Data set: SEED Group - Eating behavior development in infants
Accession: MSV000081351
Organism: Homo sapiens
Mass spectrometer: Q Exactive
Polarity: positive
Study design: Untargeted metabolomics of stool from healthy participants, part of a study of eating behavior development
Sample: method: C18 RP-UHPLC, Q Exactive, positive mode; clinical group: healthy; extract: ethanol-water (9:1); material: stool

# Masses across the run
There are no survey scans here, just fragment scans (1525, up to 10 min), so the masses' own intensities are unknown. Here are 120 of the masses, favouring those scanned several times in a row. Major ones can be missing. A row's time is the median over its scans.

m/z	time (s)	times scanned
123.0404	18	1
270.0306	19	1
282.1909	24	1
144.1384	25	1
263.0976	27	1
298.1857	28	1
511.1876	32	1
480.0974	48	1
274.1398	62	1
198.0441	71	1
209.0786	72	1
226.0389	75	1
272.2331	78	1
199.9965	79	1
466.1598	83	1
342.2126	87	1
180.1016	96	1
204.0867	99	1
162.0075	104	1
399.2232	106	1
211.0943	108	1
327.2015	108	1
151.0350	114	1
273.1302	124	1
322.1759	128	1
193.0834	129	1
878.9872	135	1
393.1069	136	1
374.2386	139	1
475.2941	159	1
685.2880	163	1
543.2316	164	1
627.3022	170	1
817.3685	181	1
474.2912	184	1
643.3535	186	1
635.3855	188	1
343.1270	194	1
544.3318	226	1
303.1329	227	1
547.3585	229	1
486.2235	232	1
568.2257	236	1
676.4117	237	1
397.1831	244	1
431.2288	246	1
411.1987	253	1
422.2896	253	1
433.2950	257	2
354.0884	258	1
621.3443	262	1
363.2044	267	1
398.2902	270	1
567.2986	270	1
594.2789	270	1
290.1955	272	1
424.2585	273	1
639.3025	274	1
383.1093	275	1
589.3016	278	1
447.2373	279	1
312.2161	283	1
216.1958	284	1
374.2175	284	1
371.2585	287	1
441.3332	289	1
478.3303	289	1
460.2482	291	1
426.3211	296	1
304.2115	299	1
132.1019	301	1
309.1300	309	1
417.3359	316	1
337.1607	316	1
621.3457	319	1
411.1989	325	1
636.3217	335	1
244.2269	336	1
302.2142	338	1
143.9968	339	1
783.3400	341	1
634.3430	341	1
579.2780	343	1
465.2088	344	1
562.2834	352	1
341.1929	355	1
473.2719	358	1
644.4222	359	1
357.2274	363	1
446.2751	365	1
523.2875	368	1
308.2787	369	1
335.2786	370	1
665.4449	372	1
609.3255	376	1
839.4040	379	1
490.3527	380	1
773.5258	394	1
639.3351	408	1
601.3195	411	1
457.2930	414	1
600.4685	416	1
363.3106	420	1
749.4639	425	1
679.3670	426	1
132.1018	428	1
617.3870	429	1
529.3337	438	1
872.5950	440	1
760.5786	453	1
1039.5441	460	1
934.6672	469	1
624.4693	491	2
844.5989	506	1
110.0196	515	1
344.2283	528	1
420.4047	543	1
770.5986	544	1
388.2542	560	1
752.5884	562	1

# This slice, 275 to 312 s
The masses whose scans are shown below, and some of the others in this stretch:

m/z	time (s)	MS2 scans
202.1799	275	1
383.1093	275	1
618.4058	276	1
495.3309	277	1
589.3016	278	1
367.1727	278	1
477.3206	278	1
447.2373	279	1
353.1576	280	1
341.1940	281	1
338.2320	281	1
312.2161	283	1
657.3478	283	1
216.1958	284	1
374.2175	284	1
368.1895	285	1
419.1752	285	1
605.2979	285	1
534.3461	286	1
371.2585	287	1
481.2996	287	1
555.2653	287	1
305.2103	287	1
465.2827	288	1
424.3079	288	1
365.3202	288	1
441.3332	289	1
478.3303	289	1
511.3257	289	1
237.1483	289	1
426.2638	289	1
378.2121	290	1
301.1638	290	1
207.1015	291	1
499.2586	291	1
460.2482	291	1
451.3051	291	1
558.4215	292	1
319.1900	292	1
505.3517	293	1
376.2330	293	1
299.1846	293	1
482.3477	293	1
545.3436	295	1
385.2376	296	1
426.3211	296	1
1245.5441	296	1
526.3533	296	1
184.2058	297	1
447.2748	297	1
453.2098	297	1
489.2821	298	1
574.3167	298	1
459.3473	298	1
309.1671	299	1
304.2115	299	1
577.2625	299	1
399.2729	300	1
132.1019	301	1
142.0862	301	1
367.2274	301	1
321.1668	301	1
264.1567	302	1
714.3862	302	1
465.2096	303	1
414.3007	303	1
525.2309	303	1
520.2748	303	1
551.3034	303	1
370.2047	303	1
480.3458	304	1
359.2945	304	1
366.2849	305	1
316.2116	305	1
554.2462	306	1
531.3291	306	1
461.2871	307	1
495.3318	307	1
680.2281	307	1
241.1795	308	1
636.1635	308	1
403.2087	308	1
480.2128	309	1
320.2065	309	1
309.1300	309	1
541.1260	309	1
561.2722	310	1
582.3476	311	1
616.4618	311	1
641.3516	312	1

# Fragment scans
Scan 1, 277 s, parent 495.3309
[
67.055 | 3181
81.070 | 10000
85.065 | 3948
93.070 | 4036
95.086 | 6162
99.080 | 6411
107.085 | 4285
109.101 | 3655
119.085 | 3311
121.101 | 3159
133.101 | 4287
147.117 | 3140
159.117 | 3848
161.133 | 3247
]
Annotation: Ion formula C28H47O7+; adduct and structure open.
Ranked candidates for C28H46O7 [M+H]+:
  Pladienolide A, CCC(O)C(C)C1OC1CC(C)C=CC=C(C)C1OC(=O)CC(O)CCC(C)(O)C(O)C=CC1C (10%)
  CCC(O)C(C)C1OC1CC(C)C=CC=CC1OC(=O)C(C)C(O)CCC(C)(O)C(O)C=CC1C (7%)
  CCC(O)C(C)C1OC1CC(C)(O)C=CC=C(C)C1OC(=O)CC(O)CCC(C)(O)CC=CC1C (4%)
  CCC(O)C(C)C1OC1CC(C)C=CC=C(C)C1OC(=O)CC(O)CCC(C)(O)CCC(=O)C1C (3%)
  not listed (76%)
Peaks:
  67.055 C5H7+
  81.070 C6H9+
  85.065 C5H9O+
  93.070 C7H9+
  95.086 C7H11+
  99.080 C6H11O+
  107.085 C8H11+
  109.101 C8H13+
  119.085 C9H11+
  147.117 C11H15+
  159.117 C12H15+
  161.133 C12H17+

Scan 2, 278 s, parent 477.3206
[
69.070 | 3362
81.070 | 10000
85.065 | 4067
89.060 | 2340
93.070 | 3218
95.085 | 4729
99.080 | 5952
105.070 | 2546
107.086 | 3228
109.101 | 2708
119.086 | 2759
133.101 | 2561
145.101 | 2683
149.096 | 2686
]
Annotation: Ion formula C28H45O6+; adduct and structure open. Likely class: Prenol lipids.
Peaks:
  69.070 C5H9+
  81.070 C6H9+
  85.065 C5H9O+
  93.070 C7H9+
  95.085 C7H11+
  99.080 C6H11O+
  105.070 C8H9+
  107.086 C8H11+
  109.101 C8H13+
  119.086 C9H11+
  145.101 C11H13+
  149.096 C10H13O+

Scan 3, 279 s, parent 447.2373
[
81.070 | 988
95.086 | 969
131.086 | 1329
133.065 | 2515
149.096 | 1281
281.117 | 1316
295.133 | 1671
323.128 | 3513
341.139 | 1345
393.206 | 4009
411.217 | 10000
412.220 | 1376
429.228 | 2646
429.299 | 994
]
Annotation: Ion formula C25H35O7+; adduct and structure open.
Peaks:
  81.070 C6H9+
  95.086 C7H11+
  131.086 C10H11+
  133.065 C9H9O+
  149.096 C10H13O+
  393.206 C25H29O4+ (3 H2O lost)
  411.217 C25H31O5+ (2 H2O lost)
  429.228 C25H33O6+ (H2O lost)

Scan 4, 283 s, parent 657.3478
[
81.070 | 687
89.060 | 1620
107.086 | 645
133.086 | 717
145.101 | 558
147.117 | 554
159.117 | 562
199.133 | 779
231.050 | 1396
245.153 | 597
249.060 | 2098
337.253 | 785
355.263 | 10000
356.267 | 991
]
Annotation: C33H53O13+; most likely C33H52O13 as [M+H]+. No structure assigned. Likely class: Steroids and steroid derivatives.
Peaks:
  81.070 C6H9+
  89.060 C4H9O2+
  107.086 C8H11+
  145.101 C11H13+
  147.117 C11H15+
  159.117 C12H15+
  199.133 C11H19O3+
  231.050 C9H11O7+
  245.153 C16H21O2+
  249.060 C9H13O8+
  337.253 C24H33O+
  355.263 C24H35O2+

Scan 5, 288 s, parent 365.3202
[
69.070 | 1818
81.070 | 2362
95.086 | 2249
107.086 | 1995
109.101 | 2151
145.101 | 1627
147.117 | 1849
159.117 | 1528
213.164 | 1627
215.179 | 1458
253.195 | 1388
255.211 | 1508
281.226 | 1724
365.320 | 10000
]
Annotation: Ion formula C27H41+; adduct and structure open. Likely class: Steroids and steroid derivatives.
Peaks:
  69.070 C5H9+
  81.070 C6H9+
  95.086 C7H11+
  107.086 C8H11+
  109.101 C8H13+
  145.101 C11H13+
  147.117 C11H15+
  159.117 C12H15+
  213.164 C16H21+
  215.179 C16H23+
  253.195 C19H25+
  255.211 C19H27+
  281.226 C21H29+ (C6H12 lost)
  365.320 C27H41+ precursor

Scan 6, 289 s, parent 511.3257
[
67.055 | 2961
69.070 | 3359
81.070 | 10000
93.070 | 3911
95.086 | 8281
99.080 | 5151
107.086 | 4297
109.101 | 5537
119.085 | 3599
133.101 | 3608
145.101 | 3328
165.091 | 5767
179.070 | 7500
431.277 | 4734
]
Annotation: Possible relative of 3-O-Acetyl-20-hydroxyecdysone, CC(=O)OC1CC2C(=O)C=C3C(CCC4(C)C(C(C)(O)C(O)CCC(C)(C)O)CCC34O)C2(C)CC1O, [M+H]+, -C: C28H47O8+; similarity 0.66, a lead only. Tentative formulas, best first: C28H47O8+, score 0.68. If C28H47O8+: assigned ions: 179.070 C10H11O3+, 165.091 C10H13O2+, 145.101 C11H13+, 119.085 C9H11+, 109.101 C8H13+, 107.086 C8H11+, 99.080 C6H11O+, 95.086 C7H11+, 93.070 C7H9+, 81.070 C6H9+, 69.070 C5H9+, 67.055 C5H7+.

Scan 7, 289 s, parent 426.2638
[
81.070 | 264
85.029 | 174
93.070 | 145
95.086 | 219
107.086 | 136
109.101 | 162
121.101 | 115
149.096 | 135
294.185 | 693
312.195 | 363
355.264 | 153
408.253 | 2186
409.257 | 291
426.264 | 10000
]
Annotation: C26H36NO4+; most likely C26H35NO4 as [M+H]+. No structure assigned.
Ranked candidates for C26H35NO4 [M+H]+:
  Piriprost, CCCCCC(O)C=CC1c2cc(CCCCC(=O)O)n(-c3ccccc3)c2CC1O (17%)
  not listed (83%)
Peaks:
  81.070 C6H9+
  85.029 C4H5O2+
  93.070 C7H9+
  95.086 C7H11+
  107.086 C8H11+
  109.101 C8H13+
  149.096 C10H13O+
  294.185 C20H24NO+
  312.195 C20H26NO2+
  355.264 C24H35O2+ (C2HNO2 lost)
  408.253 C26H34NO3+ (H2O lost)
  426.264 C26H36NO4+ precursor

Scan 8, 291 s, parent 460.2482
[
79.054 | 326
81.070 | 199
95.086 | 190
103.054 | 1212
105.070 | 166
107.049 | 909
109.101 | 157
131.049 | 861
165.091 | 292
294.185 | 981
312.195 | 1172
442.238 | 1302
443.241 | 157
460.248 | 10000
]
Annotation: Ion formula C29H34NO4+; adduct and structure open. Likely class: Prenol lipids.
Peaks:
  79.054 C6H7+
  81.070 C6H9+
  95.086 C7H11+
  103.054 C8H7+
  105.070 C8H9+
  107.049 C7H7O+
  109.101 C8H13+
  131.049 C9H7O+
  165.091 C10H13O2+
  294.185 C20H24NO+
  312.195 C20H26NO2+
  442.238 C29H32NO3+ (H2O lost)
  460.248 C29H34NO4+ precursor

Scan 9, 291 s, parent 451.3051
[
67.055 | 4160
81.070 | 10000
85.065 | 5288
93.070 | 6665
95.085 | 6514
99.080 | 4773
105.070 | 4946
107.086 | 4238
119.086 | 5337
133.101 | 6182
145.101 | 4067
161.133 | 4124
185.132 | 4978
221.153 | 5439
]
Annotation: Ion formula C26H43O6+; adduct and structure open.
Peaks:
  67.055 C5H7+
  81.070 C6H9+
  85.065 C5H9O+
  93.070 C7H9+
  95.085 C7H11+
  99.080 C6H11O+
  105.070 C8H9+
  107.086 C8H11+
  119.086 C9H11+
  145.101 C11H13+
  161.133 C12H17+
  185.132 C14H17+
  221.153 C14H21O2+

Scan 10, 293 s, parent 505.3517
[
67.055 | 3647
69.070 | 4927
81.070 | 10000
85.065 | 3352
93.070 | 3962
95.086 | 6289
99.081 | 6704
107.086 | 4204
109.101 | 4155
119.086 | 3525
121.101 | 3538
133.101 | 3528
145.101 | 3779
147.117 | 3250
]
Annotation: Ion formula C30H49O6+; adduct and structure open.
Peaks:
  67.055 C5H7+
  69.070 C5H9+
  81.070 C6H9+
  85.065 C5H9O+
  93.070 C7H9+
  95.086 C7H11+
  99.081 C6H11O+
  107.086 C8H11+
  109.101 C8H13+
  119.086 C9H11+
  145.101 C11H13+
  147.117 C11H15+

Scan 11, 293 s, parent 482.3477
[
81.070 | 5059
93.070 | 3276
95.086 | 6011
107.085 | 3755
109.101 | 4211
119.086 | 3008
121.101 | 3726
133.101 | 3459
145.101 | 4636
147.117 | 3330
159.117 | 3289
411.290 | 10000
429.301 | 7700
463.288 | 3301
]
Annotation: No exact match. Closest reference: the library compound, CCC1C(O)C2C(CC(O)C3(C)C(C(C)CC(C)C(=O)O)CCC23)C2(C)CCC(O)CC12 ([M+NH4]+ 468.3684), shifted by +13.9793 (+O -H2). Formula C27H44O6, [M+NH4]+. The formula is firmer than the structure.
Peaks:
  81.070 C6H9+
  93.070 C7H9+
  95.086 C7H11+
  107.085 C8H11+
  109.101 C8H13+
  119.086 C9H11+
  145.101 C11H13+
  147.117 C11H15+
  159.117 C12H15+
  411.290 C27H39O3+
  429.301 C27H41O4+ (2 H2O + NH3 lost)

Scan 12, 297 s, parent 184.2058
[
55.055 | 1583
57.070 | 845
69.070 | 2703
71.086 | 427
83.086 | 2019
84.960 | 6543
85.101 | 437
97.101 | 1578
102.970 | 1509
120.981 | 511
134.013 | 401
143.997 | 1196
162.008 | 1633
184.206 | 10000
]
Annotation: Ion formula C12H26N+; adduct and structure open.

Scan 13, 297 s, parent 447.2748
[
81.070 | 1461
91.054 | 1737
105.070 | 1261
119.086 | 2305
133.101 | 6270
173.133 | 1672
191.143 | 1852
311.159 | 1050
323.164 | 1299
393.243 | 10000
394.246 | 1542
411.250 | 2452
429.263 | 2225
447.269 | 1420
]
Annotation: Ion formula probably C26H39O6+.
Peaks:
  81.070 C6H9+
  91.054 C7H7+
  105.070 C8H9+
  119.086 C9H11+
  173.133 C13H17+
  191.143 C13H19O+
  393.243 C26H33O3+ (3 H2O lost)
  429.263 C26H37O5+ (H2O lost)
  447.269 C26H39O6+ precursor

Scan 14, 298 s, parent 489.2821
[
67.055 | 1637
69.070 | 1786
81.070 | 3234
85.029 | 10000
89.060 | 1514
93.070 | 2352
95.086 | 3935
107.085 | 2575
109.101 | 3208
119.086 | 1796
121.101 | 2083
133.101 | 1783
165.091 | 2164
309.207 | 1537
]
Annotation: Tentative formulas, best first: C23H41N2O9+, score 0.25. By mass alone: 119.086 C9H11+, 109.101 C8H13+, 107.085 C8H11+, 95.086 C7H11+, 93.070 C7H9+, 89.060 C4H9O2+, 85.029 C4H5O2+, 81.070 C6H9+, 69.070 C5H9+, 67.055 C5H7+. Commonly read as 89.060 (polyethylene glycol unit), though other structures fit.

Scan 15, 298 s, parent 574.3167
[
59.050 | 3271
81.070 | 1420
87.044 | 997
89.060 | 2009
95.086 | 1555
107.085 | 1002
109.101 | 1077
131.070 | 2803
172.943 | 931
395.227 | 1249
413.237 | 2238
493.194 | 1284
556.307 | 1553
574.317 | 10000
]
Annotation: Neutral losses: H2O to 556.307. By mass alone: 131.070 C6H11O3+, 109.101 C8H13+, 107.085 C8H11+, 95.086 C7H11+, 89.060 C4H9O2+, 87.044 C4H7O2+, 81.070 C6H9+, 59.050 C3H7O+. Commonly read as 89.060 (polyethylene glycol unit), though other structures fit.

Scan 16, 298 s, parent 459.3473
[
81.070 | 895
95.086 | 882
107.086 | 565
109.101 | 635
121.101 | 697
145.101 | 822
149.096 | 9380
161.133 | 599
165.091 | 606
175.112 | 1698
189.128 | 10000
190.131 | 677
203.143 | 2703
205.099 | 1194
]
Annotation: Ion formula probably C29H47O4+.
Peaks:
  81.070 C6H9+
  95.086 C7H11+
  107.086 C8H11+
  109.101 C8H13+
  145.101 C11H13+
  149.096 C10H13O+
  161.133 C12H17+
  165.091 C10H13O2+
  175.112 C12H15O+
  189.128 C13H17O+
  203.143 C14H19O+

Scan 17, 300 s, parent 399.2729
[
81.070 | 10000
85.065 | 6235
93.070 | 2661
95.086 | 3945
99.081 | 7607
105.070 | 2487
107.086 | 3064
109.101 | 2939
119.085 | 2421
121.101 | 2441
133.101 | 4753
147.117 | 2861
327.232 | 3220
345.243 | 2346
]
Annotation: C22H39O6+; most likely C22H38O6 as [M+H]+. No structure assigned.
Peaks:
  81.070 C6H9+
  85.065 C5H9O+
  93.070 C7H9+
  95.086 C7H11+
  99.081 C6H11O+
  105.070 C8H9+
  107.086 C8H11+
  109.101 C8H13+
  119.085 C9H11+
  147.117 C11H15+
  327.232 C22H31O2+
  345.243 C22H33O3+ (3 H2O lost)

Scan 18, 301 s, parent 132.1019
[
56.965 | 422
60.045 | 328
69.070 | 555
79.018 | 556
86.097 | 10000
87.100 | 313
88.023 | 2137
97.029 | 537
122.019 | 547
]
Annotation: [M+H]+ of C6H13NO2; a weak lead is Leucine, CC(C)CC(N)C(=O)O or something close to it. Likely class: Carboxylic acids and derivatives.
Peaks:
  69.070 C5H9+ (CH5NO2 lost)
  86.097 C5H12N+ (CH2O2 lost)

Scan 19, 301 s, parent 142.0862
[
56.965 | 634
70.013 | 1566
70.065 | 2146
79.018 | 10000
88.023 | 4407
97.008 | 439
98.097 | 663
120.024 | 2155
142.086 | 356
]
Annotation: By mass alone: 98.097 C6H12N+, 70.065 C4H8N+. Commonly read as 70.065 (proline immonium), though other structures fit.

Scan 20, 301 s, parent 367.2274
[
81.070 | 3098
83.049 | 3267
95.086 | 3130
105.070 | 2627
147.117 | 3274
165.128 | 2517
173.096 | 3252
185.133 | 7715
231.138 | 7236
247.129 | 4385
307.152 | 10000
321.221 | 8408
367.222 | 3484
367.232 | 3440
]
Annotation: Ion formula probably C24H31O3+.
Peaks:
  81.070 C6H9+
  83.049 C5H7O+
  95.086 C7H11+
  105.070 C8H9+
  147.117 C11H15+
  165.128 C11H17O+
  173.096 C12H13O+
  185.133 C14H17+
  231.138 C15H19O2+
  321.221 C23H29O+ (CH2O2 lost)

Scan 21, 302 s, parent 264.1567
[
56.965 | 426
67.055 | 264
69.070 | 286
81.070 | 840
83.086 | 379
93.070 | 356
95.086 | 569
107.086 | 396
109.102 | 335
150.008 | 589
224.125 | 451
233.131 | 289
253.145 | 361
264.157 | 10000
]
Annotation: Ion formula probably C13H23NNaO3+. This ion alone may not settle the call.
Peaks:
  67.055 C5H7+
  69.070 C5H9+
  81.070 C6H9+
  83.086 C6H11+
  93.070 C7H9+
  95.086 C7H11+
  107.086 C8H11+
  109.102 C8H13+
  224.125 C10H19NNaO3+ (C3H4 lost)
  264.157 C13H23NNaO3+ precursor

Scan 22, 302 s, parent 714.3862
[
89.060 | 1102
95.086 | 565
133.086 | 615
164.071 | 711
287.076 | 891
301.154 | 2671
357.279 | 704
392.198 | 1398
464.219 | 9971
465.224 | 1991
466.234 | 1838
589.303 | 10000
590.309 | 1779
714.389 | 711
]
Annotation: By mass alone: 95.086 C7H11+, 89.060 C4H9O2+.

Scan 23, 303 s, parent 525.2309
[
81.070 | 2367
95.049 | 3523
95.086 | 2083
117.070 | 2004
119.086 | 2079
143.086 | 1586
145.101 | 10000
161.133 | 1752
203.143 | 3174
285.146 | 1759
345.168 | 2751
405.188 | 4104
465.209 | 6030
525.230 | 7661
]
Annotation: C24H38NaO11+; most likely C24H38O11 as [M+Na]+. No structure assigned.
Peaks:
  81.070 C6H9+
  95.049 C6H7O+
  95.086 C7H11+
  117.070 C9H9+
  119.086 C9H11+
  143.086 C11H11+
  145.101 C11H13+
  161.133 C12H17+
  203.143 C14H19O+
  285.146 C16H22NaO3+
  345.168 C18H26NaO5+
  405.188 C20H30NaO7+
  465.209 C22H34NaO9+ (C2H4O2 lost)
  525.230 C24H38NaO11+ precursor

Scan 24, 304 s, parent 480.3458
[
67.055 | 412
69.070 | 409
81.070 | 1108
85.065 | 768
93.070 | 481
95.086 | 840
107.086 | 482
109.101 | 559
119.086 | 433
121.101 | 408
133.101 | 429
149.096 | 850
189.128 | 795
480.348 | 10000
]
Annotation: Ion formula probably C31H46NO3+. This scan alone may not settle the call.
Peaks:
  67.055 C5H7+
  69.070 C5H9+
  81.070 C6H9+
  85.065 C5H9O+
  93.070 C7H9+
  95.086 C7H11+
  107.086 C8H11+
  109.101 C8H13+
  119.086 C9H11+
  149.096 C10H13O+
  189.128 C13H17O+
  480.348 C31H46NO3+ precursor

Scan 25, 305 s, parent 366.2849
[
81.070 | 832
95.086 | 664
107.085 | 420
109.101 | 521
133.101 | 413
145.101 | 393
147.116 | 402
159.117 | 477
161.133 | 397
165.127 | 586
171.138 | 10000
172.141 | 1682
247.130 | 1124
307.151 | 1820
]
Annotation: [M+NH4]+ of C18H36O6, probably 2-[2-[2-(2-ethoxyethoxy)ethoxy]ethoxy]ethyl octanoate, CCCCCCCC(=O)OCCOCCOCCOCCOCC. Likely class: Fatty Acyls.
Ranked candidates for C18H36O6 [M+NH4]+:
  2-[2-[2-(2-ethoxyethoxy)ethoxy]ethoxy]ethyl octanoate, CCCCCCCC(=O)OCCOCCOCCOCCOCC (72%)
  not listed (28%)
Peaks:
  81.070 C6H9+
  95.086 C7H11+
  107.085 C8H11+
  109.101 C8H13+
  147.116 C11H15+
  159.117 C12H15+
  165.127 C11H17O+
  171.138 C10H19O2+

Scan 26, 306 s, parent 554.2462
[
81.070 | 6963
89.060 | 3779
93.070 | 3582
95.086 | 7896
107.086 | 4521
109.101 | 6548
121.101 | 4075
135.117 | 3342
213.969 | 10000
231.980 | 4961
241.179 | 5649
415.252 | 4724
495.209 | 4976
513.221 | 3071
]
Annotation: By mass alone: 135.117 C10H15+, 109.101 C8H13+, 107.086 C8H11+, 95.086 C7H11+, 93.070 C7H9+, 89.060 C4H9O2+, 81.070 C6H9+. Commonly read as 89.060 (polyethylene glycol unit), though other structures fit.

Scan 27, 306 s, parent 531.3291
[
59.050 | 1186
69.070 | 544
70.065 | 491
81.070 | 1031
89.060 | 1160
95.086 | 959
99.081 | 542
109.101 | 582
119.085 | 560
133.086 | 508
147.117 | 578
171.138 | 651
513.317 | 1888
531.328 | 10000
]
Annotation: Tentative formulas, best first: C26H47N2O9+, score 0.19. Neutral losses: H2O to 513.317. By mass alone: 171.138 C10H19O2+, 147.117 C11H15+, 119.085 C9H11+, 109.101 C8H13+, 99.081 C6H11O+, 95.086 C7H11+, 89.060 C4H9O2+, 81.070 C6H9+, 70.065 C4H8N+, 69.070 C5H9+, 59.050 C3H7O+. Commonly read as 89.060 (polyethylene glycol unit), 70.065 (proline immonium), though other structures fit.

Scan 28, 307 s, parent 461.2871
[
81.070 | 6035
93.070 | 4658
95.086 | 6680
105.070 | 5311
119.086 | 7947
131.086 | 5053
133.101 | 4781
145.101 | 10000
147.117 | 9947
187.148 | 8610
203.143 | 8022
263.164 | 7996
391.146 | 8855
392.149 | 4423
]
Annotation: C25H42NaO6+; most likely C25H42O6 as [M+Na]+. No structure assigned.
Peaks:
  81.070 C6H9+
  93.070 C7H9+
  95.086 C7H11+
  105.070 C8H9+
  119.086 C9H11+
  131.086 C10H11+
  145.101 C11H13+
  147.117 C11H15+
  187.148 C14H19+
  203.143 C14H19O+
  263.164 C16H23O3+

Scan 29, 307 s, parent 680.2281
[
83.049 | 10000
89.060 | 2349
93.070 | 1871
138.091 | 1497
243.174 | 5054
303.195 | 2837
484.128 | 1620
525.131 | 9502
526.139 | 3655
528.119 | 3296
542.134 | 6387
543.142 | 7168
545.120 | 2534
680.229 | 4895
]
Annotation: By mass alone: 138.091 C8H12NO+, 93.070 C7H9+, 89.060 C4H9O2+, 83.049 C5H7O+. Commonly read as 89.060 (polyethylene glycol unit), though other structures fit.

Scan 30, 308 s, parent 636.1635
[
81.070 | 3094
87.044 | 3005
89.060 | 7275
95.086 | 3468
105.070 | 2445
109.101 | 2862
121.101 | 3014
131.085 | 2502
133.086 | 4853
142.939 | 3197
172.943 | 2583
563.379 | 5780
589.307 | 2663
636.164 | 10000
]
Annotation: By mass alone: 131.085 C10H11+, 109.101 C8H13+, 105.070 C8H9+, 95.086 C7H11+, 89.060 C4H9O2+, 87.044 C4H7O2+, 81.070 C6H9+. Commonly read as 89.060 (polyethylene glycol unit), though other structures fit.

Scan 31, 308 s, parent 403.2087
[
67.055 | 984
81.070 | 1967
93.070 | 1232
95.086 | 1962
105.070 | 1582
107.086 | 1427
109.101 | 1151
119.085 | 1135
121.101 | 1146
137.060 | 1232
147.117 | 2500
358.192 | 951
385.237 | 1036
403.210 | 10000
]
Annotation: C21H32NaO6+; most likely C21H32O6 as [M+Na]+. No structure assigned.
Peaks:
  67.055 C5H7+
  81.070 C6H9+
  93.070 C7H9+
  95.086 C7H11+
  105.070 C8H9+
  107.086 C8H11+
  109.101 C8H13+
  119.085 C9H11+
  137.060 C8H9O2+
  147.117 C11H15+
  403.210 C21H32NaO6+ precursor

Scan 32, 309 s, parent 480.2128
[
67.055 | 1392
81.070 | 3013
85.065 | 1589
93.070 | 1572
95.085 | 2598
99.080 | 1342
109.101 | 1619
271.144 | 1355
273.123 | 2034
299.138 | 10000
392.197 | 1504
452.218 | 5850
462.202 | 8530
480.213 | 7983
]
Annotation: Ion formula probably C26H30N3O6+.
Ranked candidates for C26H29N3O6 [M+H]+:
  C=CC1=C(C)C(=Cc2[nH]c(Cc3[nH]c(C=O)c(C)c3CCC(=O)O)c(CCC(=O)O)c2C)NC1=O (5%)
  C=CC1=C(C)C(=O)NC1=Cc1[nH]c(Cc2[nH]c(C=O)c(C)c2CCC(=O)O)c(CCC(=O)O)c1C (5%)
  not listed (90%)
Peaks:
  67.055 C5H7+
  81.070 C6H9+
  85.065 C5H9O+
  93.070 C7H9+
  95.085 C7H11+
  99.080 C6H11O+
  109.101 C8H13+
  271.144 C16H19N2O2+
  273.123 C15H17N2O3+
  299.138 C17H19N2O3+
  392.197 C23H26N3O3+ (C3H4O3 lost)
  452.218 C25H30N3O5+ (CO lost)
  462.202 C26H28N3O5+ (H2O lost)
  480.213 C26H30N3O6+ precursor

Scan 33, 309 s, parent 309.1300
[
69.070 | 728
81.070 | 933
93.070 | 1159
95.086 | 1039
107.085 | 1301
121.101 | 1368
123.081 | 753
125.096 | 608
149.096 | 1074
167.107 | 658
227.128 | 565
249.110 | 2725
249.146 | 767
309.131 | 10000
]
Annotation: C14H22NaO6+; most likely C14H22O6 as [M+Na]+. No structure assigned.
Peaks:
  69.070 C5H9+
  81.070 C6H9+
  93.070 C7H9+
  95.086 C7H11+
  107.085 C8H11+
  123.081 C8H11O+
  125.096 C8H13O+
  149.096 C10H13O+
  167.107 C10H15O2+
  227.128 C12H19O4+ (C2H3NaO2 lost)
  249.110 C12H18NaO4+ (C2H4O2 lost)
  309.131 C14H22NaO6+ precursor

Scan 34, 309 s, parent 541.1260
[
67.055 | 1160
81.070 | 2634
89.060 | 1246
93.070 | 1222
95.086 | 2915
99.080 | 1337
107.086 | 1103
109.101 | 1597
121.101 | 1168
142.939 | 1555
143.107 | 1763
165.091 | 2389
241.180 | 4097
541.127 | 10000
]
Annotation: Tentative formulas, best first: C17H25N4O16+, score 0.27; C16H29O20+, score 0.26. By mass alone: 143.107 C8H15O2+, 109.101 C8H13+, 107.086 C8H11+, 99.080 C6H11O+, 95.086 C7H11+, 93.070 C7H9+, 89.060 C4H9O2+, 81.070 C6H9+, 67.055 C5H7+. Commonly read as 89.060 (polyethylene glycol unit), though other structures fit.

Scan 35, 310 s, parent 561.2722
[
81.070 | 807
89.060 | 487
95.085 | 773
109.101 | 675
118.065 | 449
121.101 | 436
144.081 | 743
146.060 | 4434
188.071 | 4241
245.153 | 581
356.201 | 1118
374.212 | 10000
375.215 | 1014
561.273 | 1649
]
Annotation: By mass alone: 144.081 C10H10N+, 109.101 C8H13+, 95.085 C7H11+, 81.070 C6H9+.

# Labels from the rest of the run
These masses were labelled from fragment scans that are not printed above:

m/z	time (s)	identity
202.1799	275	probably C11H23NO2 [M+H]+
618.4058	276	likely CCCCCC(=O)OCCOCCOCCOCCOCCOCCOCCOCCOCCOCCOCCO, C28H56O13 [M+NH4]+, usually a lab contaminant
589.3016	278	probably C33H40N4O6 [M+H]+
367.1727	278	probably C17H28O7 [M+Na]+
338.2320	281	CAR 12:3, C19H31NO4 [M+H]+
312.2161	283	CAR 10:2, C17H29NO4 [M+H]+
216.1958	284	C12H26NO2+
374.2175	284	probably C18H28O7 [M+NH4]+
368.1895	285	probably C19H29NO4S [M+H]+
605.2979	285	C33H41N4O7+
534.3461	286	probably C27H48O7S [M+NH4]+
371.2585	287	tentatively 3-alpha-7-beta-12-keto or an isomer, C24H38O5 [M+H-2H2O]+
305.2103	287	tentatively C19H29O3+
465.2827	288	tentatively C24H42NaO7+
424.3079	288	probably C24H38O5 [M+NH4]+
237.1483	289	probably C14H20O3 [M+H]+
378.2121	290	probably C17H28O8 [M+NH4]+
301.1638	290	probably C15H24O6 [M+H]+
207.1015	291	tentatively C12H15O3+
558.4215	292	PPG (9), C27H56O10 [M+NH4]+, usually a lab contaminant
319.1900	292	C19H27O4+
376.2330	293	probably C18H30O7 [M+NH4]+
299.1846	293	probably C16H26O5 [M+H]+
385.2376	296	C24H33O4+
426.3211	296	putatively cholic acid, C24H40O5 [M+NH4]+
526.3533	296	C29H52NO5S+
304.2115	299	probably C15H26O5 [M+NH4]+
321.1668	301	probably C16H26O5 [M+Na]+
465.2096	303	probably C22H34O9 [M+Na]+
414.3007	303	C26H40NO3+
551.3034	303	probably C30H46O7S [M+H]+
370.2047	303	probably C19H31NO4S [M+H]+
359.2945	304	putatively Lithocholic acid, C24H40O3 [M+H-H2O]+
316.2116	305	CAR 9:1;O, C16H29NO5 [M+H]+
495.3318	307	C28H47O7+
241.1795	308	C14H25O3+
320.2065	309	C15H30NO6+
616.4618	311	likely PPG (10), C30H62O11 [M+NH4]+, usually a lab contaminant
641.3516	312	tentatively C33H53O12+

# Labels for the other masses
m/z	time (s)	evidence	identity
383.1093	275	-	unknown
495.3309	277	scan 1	C28H47O7+
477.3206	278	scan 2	C28H45O6+
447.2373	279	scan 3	C25H35O7+
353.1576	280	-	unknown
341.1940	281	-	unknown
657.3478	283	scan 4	probably C33H52O13 [M+H]+
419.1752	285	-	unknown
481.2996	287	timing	probably [M+H-2H2O]+ of the molecule that gives 534.3461 (C27H48O7S)
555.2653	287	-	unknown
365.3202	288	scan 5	C27H41+
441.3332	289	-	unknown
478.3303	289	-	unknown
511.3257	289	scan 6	unknown
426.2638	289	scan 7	probably C26H35NO4 [M+H]+
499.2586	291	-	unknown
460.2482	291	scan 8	C29H34NO4+
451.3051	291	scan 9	C26H43O6+
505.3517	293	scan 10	C30H49O6+
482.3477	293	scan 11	probably C27H44O6 [M+NH4]+
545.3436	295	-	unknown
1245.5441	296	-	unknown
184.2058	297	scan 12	probably C12H26N+
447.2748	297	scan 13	tentatively C26H39O6+
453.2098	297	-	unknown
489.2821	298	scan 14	unknown
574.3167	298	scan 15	unknown
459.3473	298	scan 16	tentatively C29H47O4+
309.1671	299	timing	probably [M+Na]+ of the molecule that gives 304.2115 (C15H26O5)
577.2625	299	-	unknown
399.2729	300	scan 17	probably C22H38O6 [M+H]+
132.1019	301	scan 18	tentatively Leucine or an isomer, C6H13NO2 [M+H]+
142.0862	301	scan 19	unknown
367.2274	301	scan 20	tentatively C24H31O3+
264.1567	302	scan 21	tentatively C13H23NNaO3+
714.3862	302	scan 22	unknown
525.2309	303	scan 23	probably C24H38O11 [M+Na]+
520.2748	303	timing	probably [M+NH4]+ of the molecule that gives 525.2309 (C24H38O11)
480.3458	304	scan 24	tentatively C31H46NO3+
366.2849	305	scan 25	likely 2-[2-[2-(2-ethoxyethoxy)ethoxy]ethoxy]ethyl octanoate, C18H36O6 [M+NH4]+, usually a lab contaminant
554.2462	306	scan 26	unknown
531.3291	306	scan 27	unknown
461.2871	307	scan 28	probably C25H42O6 [M+Na]+
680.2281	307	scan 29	unknown
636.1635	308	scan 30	unknown
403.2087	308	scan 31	probably C21H32O6 [M+Na]+
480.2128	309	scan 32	tentatively C26H30N3O6+
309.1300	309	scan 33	probably C14H22O6 [M+Na]+
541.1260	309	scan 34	unknown
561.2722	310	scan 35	unknown
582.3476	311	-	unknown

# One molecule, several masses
- At 286 s, 2 masses probably come from one molecule, C27H48O7S: 534.3461 [M+NH4]+ and 481.2996 [M+H-2H2O]+.
- At 299 s, 2 masses probably come from one molecule, C15H26O5: 304.2115 [M+NH4]+ and 309.1671 [M+Na]+.
- At 303 s, 2 masses probably come from one molecule, C24H38O11: 525.2309 [M+Na]+ and 520.2748 [M+NH4]+.